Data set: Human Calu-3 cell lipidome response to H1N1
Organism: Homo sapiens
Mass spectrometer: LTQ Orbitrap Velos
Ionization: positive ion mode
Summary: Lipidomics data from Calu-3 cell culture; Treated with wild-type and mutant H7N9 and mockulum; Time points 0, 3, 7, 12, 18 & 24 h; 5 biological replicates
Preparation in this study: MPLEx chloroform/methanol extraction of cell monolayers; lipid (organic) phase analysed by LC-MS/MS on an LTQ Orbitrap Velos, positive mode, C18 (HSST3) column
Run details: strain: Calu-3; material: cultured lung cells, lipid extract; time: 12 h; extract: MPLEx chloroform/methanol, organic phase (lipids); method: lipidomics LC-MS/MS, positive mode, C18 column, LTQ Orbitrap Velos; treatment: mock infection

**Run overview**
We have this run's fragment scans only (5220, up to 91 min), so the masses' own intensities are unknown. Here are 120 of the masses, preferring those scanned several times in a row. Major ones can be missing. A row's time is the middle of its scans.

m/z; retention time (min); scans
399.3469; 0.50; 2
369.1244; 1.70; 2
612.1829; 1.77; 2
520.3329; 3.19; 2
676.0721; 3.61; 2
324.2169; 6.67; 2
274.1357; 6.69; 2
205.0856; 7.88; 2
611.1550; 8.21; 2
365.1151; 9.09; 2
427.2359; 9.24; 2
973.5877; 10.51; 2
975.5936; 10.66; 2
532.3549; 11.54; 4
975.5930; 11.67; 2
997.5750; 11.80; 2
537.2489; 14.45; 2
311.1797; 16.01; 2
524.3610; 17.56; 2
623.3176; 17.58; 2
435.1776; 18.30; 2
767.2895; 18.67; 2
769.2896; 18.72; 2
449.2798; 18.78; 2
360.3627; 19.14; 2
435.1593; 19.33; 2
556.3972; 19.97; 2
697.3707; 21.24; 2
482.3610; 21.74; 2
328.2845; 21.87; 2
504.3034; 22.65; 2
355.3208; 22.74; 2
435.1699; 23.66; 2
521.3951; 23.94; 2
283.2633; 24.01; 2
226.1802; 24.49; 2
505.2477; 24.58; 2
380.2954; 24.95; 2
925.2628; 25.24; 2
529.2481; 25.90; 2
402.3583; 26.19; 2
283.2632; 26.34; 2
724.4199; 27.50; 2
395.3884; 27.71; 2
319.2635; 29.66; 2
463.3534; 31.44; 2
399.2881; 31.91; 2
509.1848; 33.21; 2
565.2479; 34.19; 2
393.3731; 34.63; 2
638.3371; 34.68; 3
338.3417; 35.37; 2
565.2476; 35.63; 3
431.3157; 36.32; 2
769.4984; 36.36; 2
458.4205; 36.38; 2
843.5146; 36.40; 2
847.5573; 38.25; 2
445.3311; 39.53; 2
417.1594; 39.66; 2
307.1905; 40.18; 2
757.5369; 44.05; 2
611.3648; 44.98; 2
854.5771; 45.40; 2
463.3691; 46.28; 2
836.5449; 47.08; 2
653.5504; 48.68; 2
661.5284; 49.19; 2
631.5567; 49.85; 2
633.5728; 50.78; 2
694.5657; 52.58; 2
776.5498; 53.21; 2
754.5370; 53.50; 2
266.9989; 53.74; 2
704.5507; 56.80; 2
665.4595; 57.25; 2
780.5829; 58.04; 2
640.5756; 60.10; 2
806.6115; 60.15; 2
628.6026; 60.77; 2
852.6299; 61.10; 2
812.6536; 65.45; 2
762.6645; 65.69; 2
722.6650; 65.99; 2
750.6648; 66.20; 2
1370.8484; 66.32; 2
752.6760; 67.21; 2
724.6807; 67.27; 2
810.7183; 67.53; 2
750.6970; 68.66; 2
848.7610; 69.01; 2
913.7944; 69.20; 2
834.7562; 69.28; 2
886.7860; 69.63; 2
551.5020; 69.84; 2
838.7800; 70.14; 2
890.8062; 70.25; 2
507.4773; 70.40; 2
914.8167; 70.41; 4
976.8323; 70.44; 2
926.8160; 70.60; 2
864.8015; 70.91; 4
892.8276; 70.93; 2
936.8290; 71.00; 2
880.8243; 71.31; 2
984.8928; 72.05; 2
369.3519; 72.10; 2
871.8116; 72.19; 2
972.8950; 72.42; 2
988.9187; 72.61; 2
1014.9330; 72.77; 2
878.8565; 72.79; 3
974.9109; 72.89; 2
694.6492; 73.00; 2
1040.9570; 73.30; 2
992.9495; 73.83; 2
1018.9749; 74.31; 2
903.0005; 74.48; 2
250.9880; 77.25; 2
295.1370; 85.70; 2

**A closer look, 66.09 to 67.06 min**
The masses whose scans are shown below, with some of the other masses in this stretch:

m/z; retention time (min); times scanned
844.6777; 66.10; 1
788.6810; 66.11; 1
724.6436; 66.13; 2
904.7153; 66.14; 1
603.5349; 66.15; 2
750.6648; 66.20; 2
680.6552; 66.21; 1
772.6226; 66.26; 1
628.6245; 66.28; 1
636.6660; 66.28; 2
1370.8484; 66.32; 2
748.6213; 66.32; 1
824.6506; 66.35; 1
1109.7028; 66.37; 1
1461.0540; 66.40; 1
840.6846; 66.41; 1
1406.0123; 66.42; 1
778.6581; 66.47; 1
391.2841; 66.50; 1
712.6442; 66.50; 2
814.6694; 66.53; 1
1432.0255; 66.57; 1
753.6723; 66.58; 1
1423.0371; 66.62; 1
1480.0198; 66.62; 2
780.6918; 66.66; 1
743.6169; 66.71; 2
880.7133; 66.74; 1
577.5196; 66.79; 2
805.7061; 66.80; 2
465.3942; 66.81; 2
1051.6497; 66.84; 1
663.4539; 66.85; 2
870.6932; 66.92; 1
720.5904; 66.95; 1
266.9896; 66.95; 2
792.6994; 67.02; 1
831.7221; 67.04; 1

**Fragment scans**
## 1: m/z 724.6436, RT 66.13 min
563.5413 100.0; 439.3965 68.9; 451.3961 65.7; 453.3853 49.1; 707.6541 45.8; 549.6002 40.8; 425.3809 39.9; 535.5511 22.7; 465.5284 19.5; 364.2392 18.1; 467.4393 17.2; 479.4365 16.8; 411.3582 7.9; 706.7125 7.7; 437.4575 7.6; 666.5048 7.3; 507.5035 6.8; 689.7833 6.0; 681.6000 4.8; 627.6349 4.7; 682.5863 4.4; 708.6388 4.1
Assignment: Composition C44H86NO6+; not identified further. A better scan would help confirm this.

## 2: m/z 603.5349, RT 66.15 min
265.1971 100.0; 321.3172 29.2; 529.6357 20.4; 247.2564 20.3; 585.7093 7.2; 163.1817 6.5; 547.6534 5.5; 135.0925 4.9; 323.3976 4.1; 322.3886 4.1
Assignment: Tentative composition C39H71O4+. A better scan would help confirm this.

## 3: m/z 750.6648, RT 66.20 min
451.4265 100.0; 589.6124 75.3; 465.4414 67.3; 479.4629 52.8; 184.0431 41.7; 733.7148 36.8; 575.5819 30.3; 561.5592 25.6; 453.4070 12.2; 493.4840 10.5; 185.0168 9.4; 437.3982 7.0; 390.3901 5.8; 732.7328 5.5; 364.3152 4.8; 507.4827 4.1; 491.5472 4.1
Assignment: Tentative composition C46H88NO6+. A better scan would help confirm this.

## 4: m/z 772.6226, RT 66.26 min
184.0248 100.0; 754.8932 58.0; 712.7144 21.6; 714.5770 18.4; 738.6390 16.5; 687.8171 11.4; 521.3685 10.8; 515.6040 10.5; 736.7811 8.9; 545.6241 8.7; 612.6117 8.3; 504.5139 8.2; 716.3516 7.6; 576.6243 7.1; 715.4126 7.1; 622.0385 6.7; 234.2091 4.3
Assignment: Tentative composition C44H87NO7P+.

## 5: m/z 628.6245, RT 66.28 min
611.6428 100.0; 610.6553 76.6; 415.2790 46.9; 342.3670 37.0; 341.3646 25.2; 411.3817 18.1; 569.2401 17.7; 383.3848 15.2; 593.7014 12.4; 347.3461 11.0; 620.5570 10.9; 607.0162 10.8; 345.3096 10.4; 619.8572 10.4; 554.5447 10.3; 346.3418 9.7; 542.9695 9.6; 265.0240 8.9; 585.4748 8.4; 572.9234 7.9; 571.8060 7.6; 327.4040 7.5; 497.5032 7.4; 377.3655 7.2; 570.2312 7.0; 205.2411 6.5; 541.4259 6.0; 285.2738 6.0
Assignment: Tentative composition C39H82NO4+. A better scan would help confirm this.

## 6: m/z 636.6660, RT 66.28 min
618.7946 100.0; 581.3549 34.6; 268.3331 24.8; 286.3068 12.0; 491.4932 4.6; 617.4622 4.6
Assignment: Composition C42H86NO2+; not identified further. A better scan would help confirm this. Some main peaks are unassigned, so the spectrum may be mixed.

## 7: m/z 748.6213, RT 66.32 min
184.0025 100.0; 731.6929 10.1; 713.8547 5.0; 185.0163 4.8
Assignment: Tentative composition C42H87NO7P+.

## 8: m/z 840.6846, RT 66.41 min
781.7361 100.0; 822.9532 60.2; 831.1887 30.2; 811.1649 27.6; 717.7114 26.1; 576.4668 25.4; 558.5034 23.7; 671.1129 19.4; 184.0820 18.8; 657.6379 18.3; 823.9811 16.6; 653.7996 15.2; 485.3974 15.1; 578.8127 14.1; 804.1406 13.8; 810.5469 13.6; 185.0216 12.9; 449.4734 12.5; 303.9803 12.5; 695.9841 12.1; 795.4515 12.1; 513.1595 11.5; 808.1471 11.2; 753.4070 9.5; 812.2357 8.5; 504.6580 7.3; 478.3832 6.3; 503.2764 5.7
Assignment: Tentative composition C49H95NO7P+.

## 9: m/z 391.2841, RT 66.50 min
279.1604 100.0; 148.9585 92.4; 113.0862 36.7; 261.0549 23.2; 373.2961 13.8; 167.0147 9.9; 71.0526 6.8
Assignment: C24H39O4+; most likely C24H38O4 as [M+H]+. No structure assigned. Some main peaks are unassigned, so the spectrum may be mixed.

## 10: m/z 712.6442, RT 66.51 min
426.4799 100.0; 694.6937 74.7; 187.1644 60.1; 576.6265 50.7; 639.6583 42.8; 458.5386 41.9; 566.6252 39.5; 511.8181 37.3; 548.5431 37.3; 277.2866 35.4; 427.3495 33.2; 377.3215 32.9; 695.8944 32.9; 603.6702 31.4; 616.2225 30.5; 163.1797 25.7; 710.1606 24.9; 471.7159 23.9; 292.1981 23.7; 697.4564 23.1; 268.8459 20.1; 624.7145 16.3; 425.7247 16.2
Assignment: Tentative composition C43H86NO6+.

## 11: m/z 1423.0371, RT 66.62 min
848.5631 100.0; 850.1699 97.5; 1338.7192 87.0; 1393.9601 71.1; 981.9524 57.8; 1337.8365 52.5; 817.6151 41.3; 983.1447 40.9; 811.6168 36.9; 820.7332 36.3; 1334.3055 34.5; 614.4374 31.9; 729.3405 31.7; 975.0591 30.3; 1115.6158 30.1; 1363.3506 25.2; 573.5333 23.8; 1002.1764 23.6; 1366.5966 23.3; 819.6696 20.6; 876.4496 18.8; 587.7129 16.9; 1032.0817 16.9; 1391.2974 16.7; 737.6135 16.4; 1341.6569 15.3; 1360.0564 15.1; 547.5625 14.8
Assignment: Tentative composition C77H150NO17P2+.

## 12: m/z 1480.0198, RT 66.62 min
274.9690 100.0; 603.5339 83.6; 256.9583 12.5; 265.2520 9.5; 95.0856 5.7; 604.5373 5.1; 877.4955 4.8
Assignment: C81H150NaO17P2+; most likely C81H150O17P2 as [M+Na]+. No structure assigned. Class: Glycerophospholipids.
Peak formulas, by exact mass:
- 95.0856 = C7H11+
- 256.9583 = C3H8NaO8P2+
- 265.2520 = C18H33O+
- 274.9690 = C3H10NaO9P2+

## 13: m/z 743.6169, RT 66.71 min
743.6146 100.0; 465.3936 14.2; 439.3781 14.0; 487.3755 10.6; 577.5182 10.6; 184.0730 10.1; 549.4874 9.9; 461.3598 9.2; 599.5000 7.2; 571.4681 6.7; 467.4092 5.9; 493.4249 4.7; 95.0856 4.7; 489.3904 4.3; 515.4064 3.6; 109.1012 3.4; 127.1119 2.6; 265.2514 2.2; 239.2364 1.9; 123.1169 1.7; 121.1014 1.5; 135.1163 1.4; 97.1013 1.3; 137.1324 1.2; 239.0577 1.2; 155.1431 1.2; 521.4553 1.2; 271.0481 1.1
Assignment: Fragments with one fitting formula: 155.1431 C10H19O+, 137.1324 C10H17+, 135.1163 C10H15+, 127.1119 C8H15O+, 123.1169 C9H15+, 121.1014 C9H13+, 109.1012 C8H13+, 97.1013 C7H13+, 95.0856 C7H11+. Candidate ion formulas, none certain: C42H83N2O8+, score 0.14. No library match.

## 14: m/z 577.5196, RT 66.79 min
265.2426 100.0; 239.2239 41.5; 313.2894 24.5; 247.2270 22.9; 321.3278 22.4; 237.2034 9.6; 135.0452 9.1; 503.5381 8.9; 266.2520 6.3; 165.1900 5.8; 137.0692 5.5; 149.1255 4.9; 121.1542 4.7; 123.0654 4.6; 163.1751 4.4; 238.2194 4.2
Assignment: Composition C37H69O4+; not identified further. A better scan would help confirm this.

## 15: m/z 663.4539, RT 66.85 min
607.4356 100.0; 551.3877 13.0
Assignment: Composition C42H64O4P+; not identified further. A better scan would help confirm this. Some main peaks are unassigned, so the spectrum may be mixed.

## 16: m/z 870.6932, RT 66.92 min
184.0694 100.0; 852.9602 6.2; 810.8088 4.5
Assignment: Tentative composition C50H97NO8P+.

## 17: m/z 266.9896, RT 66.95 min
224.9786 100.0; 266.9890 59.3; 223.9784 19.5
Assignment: Likely inorganic or metal-containing ion.

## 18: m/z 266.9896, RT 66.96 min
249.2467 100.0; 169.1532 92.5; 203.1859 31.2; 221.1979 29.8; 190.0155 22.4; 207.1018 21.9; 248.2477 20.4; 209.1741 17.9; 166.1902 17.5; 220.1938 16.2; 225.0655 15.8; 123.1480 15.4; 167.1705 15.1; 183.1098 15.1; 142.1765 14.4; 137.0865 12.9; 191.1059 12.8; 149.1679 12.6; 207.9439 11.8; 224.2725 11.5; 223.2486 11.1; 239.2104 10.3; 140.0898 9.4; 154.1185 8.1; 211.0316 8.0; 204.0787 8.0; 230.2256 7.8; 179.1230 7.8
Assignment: Likely inorganic or metal-containing ion. A better scan would help confirm this.

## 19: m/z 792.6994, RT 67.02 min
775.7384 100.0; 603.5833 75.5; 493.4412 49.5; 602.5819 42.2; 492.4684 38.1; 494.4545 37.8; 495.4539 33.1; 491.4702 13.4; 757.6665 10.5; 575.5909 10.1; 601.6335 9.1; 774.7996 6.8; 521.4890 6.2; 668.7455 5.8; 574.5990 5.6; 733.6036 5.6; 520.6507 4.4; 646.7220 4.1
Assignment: Tentative composition C49H92NO6+. What was isolated is the M+2 isotope of that ion.

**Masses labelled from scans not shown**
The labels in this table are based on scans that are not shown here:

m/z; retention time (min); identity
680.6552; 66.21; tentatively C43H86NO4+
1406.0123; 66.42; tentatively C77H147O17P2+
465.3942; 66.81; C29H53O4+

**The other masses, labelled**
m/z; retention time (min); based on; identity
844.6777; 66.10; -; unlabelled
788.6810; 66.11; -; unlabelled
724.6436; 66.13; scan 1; probably C44H86NO6+
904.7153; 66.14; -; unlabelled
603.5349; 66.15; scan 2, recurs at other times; tentatively C39H71O4+ (perhaps background, or a peak's tail)
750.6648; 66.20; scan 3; tentatively C46H88NO6+
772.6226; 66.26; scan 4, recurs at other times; tentatively C44H87NO7P+ (perhaps background, or a peak's tail)
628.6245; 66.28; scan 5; tentatively C39H82NO4+
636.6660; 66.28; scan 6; probably C42H86NO2+ (the spectrum may be mixed)
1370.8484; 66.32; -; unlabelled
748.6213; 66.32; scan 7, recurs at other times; tentatively C42H87NO7P+ (perhaps background, or a peak's tail)
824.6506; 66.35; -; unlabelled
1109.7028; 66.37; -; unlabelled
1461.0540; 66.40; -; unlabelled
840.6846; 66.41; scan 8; tentatively C49H95NO7P+
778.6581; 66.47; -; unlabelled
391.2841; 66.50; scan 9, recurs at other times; probably C24H38O4 [M+H]+ (the spectrum may be mixed) (perhaps background, or a peak's tail)
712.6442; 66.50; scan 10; tentatively C43H86NO6+
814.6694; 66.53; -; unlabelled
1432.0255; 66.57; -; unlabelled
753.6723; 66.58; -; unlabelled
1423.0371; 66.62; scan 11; tentatively C77H150NO17P2+
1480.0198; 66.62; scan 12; probably C81H150O17P2 [M+Na]+
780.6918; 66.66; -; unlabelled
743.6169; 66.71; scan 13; unlabelled
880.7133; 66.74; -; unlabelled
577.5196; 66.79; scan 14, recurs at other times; probably C37H69O4+ (perhaps background, or a peak's tail)
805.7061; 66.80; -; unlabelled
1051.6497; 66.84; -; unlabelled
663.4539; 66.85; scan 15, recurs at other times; probably C42H64O4P+ (the spectrum may be mixed) (perhaps background, or a peak's tail)
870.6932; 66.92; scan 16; tentatively C50H97NO8P+
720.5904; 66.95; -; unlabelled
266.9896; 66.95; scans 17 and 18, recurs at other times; probably an inorganic or metal-containing ion (perhaps background, or a peak's tail)
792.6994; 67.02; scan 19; perhaps an isotope peak of C49H92NO6+
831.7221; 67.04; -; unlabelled